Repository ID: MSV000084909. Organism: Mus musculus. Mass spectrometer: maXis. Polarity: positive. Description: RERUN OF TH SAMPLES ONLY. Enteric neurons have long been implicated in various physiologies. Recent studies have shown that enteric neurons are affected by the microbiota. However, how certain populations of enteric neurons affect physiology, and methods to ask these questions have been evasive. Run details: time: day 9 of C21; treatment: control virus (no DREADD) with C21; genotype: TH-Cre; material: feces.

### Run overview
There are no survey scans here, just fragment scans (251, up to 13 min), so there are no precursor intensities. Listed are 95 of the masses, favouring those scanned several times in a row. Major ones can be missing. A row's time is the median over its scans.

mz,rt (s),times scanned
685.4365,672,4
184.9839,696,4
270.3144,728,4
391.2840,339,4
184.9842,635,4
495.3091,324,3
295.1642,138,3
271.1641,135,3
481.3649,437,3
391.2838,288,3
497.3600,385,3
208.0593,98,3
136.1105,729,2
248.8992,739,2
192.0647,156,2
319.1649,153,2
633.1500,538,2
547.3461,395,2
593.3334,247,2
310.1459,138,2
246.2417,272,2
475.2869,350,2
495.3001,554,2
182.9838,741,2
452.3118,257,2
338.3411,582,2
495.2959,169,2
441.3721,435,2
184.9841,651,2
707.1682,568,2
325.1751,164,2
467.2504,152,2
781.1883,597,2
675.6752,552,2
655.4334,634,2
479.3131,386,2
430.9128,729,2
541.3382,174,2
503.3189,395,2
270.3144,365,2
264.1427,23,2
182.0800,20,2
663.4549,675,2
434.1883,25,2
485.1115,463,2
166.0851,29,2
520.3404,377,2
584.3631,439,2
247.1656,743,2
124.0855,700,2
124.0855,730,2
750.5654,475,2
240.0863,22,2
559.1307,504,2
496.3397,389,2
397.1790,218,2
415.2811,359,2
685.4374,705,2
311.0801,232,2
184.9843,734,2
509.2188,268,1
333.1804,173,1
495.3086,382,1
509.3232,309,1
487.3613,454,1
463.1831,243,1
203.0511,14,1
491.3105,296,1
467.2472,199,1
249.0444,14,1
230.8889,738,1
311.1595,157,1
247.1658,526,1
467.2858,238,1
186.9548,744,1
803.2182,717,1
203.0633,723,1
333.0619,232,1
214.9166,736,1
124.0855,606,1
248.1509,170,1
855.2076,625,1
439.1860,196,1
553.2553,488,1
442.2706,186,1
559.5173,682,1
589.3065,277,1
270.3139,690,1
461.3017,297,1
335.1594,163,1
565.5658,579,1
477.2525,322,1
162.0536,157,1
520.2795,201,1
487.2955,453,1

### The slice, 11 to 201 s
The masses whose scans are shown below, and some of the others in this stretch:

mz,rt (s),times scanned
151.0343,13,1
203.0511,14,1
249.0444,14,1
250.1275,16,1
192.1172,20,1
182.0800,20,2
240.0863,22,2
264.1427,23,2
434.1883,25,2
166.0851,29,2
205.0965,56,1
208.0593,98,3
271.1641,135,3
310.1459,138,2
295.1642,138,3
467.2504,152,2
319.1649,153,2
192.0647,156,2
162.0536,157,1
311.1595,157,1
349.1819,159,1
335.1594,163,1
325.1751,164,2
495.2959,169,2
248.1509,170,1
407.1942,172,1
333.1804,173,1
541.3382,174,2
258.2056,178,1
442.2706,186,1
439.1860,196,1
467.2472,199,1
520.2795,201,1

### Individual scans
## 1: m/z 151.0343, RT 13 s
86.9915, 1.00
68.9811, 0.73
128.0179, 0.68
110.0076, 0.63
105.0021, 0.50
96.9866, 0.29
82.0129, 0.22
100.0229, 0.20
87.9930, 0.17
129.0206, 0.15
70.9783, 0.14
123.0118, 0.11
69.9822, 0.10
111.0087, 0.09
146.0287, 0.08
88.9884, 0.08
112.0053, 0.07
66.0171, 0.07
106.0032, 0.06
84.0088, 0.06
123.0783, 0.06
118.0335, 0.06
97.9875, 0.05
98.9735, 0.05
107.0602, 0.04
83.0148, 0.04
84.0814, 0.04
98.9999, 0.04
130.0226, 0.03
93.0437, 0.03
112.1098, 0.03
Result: Likely magnesium adduct ion: MgC5H7N2O2+. (p = 0.53)

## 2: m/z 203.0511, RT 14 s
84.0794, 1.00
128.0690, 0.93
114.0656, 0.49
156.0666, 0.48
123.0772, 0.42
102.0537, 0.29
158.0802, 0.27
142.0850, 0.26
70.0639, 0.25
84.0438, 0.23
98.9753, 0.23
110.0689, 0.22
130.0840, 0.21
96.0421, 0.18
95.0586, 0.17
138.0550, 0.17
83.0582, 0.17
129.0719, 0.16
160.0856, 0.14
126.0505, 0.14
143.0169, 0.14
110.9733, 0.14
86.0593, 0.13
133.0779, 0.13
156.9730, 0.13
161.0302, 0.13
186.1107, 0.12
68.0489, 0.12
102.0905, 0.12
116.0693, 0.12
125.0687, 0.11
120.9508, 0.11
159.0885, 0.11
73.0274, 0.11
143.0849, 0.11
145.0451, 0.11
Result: Low-mass fragments fit 143.0849 C11H11+, 73.0274 C3H5O2+.

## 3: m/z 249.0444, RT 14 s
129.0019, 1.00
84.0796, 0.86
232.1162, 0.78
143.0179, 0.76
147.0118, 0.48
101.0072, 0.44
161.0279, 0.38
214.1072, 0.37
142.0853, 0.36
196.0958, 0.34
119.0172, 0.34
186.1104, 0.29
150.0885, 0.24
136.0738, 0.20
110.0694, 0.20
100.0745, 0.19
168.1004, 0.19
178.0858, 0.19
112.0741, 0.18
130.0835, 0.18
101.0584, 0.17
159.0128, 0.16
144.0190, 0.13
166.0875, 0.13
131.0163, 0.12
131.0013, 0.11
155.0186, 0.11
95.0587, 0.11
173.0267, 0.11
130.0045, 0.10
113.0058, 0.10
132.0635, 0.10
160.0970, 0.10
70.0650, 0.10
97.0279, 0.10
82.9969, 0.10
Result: Low-mass fragments fit 95.0587 C5H7N2+.

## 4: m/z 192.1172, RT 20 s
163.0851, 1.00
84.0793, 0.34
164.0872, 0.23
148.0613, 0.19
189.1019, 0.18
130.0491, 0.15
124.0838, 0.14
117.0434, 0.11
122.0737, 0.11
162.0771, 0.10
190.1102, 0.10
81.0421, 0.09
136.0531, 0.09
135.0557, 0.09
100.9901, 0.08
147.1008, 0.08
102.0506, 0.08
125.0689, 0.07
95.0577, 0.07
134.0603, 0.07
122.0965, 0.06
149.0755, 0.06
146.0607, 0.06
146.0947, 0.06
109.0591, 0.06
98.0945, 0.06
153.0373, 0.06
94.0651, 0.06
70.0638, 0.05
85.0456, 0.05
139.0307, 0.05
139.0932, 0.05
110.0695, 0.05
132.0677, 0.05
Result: Unassigned.

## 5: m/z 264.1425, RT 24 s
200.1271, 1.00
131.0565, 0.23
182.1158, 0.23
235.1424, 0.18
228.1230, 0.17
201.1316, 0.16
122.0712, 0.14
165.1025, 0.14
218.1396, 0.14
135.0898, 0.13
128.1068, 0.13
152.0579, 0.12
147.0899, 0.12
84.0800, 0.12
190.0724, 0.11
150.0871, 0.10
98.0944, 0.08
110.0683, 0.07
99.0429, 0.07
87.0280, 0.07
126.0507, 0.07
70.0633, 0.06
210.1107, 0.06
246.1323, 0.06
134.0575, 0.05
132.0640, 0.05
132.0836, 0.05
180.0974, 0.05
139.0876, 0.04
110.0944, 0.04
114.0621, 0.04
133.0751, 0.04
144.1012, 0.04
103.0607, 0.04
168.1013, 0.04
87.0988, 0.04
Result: Mass differences fit C6H12O6 to 84.0800. Ion C11H22NO6+, likely [M+H]+ of C11H21NO6; structure open. This scan alone may not settle the call. (p = 0.79)

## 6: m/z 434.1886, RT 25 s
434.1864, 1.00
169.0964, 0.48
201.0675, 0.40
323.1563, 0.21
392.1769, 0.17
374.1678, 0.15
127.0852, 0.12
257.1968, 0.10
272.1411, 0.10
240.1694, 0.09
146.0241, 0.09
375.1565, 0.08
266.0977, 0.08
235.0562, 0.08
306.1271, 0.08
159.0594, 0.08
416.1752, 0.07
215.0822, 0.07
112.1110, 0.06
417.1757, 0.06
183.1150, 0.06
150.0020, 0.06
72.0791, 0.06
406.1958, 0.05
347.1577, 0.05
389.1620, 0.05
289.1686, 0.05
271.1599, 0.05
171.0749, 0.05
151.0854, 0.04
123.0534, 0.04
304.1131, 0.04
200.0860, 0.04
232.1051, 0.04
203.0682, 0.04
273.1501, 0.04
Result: Mass differences fit H2O to 416.1752, C2H2O to 392.1769. Ion C17H32N5O4S2+, likely [M+H]+ of C17H31N5O4S2; structure open. This scan alone may not settle the call. (p = 0.79)

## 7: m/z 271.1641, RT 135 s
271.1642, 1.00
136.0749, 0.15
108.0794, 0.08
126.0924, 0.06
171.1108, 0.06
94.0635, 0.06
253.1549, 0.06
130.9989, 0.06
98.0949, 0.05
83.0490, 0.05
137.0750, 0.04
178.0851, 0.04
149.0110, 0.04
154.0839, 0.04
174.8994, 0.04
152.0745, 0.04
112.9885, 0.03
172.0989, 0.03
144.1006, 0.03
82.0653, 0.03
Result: Ion C13H23N2O4+, likely [M+H]+ of C13H22N2O4; structure open. (p = 0.74).
Ranked candidates for C13H22N2O4 [M+H]+:
0.10 O=C(O)CCCCN=CCC=NCCCCC(=O)O (in silico)
0.90 none of these

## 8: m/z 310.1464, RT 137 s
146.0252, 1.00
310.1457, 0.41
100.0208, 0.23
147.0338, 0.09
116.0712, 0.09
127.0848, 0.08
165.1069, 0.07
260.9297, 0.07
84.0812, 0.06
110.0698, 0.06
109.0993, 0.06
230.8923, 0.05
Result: Tentative composition C16H24NO3S+. (p = 0.51).
Ranked candidates for C16H23NO3S [M+H]+:
0.16 CCC(C)(C)c1ccc(OCC2NC(C(=O)O)CS2)cc1
0.06 Cc1ccc(C(C)(C)C)c(OCC2NC(C(=O)O)CS2)c1
0.78 none of these

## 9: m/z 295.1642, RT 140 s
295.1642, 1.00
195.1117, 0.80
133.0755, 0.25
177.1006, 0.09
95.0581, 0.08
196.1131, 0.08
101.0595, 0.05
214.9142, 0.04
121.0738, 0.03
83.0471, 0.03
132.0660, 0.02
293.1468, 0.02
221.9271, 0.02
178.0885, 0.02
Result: Fragments: 195.1117 C10H15N2O2+, 177.1006 C10H13N2O+, 133.0755 C8H9N2+. Tentative composition C15H23N2O4+. (p = 0.61)

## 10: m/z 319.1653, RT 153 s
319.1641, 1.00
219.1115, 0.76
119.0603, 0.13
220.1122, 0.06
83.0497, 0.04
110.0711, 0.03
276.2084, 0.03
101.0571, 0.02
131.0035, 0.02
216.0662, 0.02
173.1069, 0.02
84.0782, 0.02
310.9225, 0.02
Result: Tentative composition C17H23N2O4+. This scan alone may not settle the call. (p = 0.73)

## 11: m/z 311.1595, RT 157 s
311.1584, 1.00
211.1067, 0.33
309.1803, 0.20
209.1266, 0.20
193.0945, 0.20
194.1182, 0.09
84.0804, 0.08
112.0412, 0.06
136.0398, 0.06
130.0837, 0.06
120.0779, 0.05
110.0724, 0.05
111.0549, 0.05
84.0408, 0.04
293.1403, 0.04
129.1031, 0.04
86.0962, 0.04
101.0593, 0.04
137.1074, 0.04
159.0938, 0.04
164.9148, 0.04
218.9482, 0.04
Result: Low-mass fragments fit 111.0549 C5H7N2O+, 101.0593 C5H9O2+, 86.0962 C5H12N+, 84.0804 C5H10N+.

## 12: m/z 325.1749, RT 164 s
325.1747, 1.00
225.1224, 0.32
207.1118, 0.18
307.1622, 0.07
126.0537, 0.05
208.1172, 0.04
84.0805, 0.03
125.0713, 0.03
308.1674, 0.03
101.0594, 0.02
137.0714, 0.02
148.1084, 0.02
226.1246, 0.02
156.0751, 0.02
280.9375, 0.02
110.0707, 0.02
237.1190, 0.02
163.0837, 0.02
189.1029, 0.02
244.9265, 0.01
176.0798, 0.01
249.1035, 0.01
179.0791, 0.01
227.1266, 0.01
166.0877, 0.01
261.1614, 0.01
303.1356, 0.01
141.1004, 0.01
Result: Mass differences fit H2O to 307.1622. Ion C16H25N2O5+, likely [M+H]+ of C16H24N2O5; structure open. This scan alone may not settle the call. (p = 0.73)

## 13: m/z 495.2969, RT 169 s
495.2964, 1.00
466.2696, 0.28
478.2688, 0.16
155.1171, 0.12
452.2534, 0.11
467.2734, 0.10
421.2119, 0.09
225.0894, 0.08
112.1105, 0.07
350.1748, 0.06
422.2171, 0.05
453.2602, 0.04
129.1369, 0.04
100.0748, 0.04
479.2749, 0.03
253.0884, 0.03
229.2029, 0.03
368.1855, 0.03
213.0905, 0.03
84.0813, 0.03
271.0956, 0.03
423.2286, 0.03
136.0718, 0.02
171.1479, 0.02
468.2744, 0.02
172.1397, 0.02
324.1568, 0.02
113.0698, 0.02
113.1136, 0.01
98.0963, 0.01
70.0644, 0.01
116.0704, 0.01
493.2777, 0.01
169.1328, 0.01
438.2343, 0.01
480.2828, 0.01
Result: Mass differences fit NH3 to 478.2688. Low-mass fragments fit 171.1479 C9H19N2O+, 155.1171 C8H15N2O+, 129.1369 C7H17N2+, 112.1105 C7H14N+, 100.0748 C5H10NO+.

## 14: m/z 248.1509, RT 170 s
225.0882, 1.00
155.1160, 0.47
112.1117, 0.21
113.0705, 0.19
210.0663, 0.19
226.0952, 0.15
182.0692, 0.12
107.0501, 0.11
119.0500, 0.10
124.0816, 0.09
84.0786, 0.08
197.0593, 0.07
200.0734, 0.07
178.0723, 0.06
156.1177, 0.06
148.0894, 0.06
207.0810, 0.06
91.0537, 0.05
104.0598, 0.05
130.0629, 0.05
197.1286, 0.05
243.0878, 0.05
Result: Low-mass fragments fit 113.0705 C5H9N2O+, 112.1117 C7H14N+.

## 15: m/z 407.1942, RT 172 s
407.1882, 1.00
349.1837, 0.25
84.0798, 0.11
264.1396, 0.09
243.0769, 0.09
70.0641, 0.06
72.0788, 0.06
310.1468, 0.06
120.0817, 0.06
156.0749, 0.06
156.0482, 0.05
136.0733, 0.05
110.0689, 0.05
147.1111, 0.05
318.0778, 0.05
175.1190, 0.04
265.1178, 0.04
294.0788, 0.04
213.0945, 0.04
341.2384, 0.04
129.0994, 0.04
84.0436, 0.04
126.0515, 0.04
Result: Low-mass fragments fit 156.0749 C6H10N3O2+, 147.1111 C6H15N2O2+, 84.0798 C5H10N+, 84.0436 C4H6NO+, 70.0641 C4H8N+.

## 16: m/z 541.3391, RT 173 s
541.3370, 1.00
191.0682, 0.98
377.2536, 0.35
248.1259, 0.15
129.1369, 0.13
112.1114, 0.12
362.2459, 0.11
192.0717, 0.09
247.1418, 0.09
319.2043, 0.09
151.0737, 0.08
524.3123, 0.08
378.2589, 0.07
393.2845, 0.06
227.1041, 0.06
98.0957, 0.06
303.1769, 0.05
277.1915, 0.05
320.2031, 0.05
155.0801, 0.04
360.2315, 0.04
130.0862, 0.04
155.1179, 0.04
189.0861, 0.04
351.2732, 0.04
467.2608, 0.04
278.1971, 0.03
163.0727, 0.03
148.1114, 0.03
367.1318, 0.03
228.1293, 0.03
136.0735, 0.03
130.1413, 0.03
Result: Ion C30H45N4O5+, likely [M+H]+ of C30H44N4O5; structure open. (p = 0.87)

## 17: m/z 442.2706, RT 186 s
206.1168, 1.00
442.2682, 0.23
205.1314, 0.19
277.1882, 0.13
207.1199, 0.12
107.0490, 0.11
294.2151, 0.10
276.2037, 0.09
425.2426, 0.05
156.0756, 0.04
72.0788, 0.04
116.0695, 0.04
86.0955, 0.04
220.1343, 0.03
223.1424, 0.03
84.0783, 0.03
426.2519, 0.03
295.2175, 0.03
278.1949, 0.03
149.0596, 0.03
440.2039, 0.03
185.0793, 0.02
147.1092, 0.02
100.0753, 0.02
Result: Ion C25H36N3O4+, likely [M+H]+ of C25H35N3O4; structure open. (p = 0.85). Class: Phenols.
Ranked candidates for C25H35N3O4 [M+H]+:
0.11 NCCCCN(CCCNC(=O)CCc1ccc(O)cc1)C(=O)CCc1ccc(O)cc1 (in silico)
0.05 O=C(CCc1ccc(O)cc1)NCCCCNCCCNC(=O)CCc1ccc(O)cc1 (in silico)
0.84 none of these

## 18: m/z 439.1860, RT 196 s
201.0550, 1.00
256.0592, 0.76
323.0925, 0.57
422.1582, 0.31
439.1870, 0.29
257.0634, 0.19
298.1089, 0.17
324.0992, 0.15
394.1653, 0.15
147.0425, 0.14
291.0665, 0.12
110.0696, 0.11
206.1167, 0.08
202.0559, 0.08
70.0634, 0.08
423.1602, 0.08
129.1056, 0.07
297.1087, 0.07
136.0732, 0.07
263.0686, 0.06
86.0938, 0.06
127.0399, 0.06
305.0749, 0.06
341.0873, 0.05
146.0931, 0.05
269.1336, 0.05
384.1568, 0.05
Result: Mass differences fit NH3 to 422.1582. Ion C24H27N2O6+, likely [M+H]+ of C24H26N2O6; structure open. (p = 0.83)

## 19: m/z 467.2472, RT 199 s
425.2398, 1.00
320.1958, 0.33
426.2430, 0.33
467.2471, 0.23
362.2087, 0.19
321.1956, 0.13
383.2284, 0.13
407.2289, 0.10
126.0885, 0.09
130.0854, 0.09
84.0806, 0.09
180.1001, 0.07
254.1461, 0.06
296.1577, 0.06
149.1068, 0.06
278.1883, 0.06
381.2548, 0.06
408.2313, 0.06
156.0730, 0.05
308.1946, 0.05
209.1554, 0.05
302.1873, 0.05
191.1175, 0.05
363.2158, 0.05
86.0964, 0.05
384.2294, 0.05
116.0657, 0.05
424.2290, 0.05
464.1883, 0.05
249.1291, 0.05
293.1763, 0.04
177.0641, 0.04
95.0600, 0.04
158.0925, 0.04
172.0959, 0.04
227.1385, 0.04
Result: Low-mass fragments fit 130.0854 C6H12NO2+, 84.0806 C5H10N+.

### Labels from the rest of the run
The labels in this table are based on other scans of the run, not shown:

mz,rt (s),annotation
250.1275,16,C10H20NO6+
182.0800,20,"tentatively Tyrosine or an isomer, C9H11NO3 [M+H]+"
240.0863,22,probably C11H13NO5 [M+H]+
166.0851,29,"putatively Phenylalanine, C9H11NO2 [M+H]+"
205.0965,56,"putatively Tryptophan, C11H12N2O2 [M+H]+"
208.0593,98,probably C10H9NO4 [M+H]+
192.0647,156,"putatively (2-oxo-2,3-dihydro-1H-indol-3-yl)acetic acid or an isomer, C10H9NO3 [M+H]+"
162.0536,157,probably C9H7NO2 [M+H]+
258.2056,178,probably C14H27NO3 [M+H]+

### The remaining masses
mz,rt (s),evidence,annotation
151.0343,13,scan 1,probably a magnesium adduct ion
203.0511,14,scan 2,unassigned
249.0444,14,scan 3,unassigned
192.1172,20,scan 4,unassigned
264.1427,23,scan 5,probably C11H21NO6 [M+H]+
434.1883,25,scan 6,probably C17H31N5O4S2 [M+H]+
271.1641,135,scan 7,probably C13H22N2O4 [M+H]+
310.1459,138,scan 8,tentatively C16H24NO3S+
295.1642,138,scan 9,tentatively C15H23N2O4+
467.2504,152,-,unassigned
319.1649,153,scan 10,tentatively C17H23N2O4+
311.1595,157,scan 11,unassigned
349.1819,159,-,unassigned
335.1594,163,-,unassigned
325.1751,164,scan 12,probably C16H24N2O5 [M+H]+
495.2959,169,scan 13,unassigned
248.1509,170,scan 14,unassigned
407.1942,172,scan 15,unassigned
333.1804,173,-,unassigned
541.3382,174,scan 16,probably C30H44N4O5 [M+H]+
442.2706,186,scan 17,probably C25H35N3O4 [M+H]+
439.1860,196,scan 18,probably C24H26N2O6 [M+H]+
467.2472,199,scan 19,unassigned
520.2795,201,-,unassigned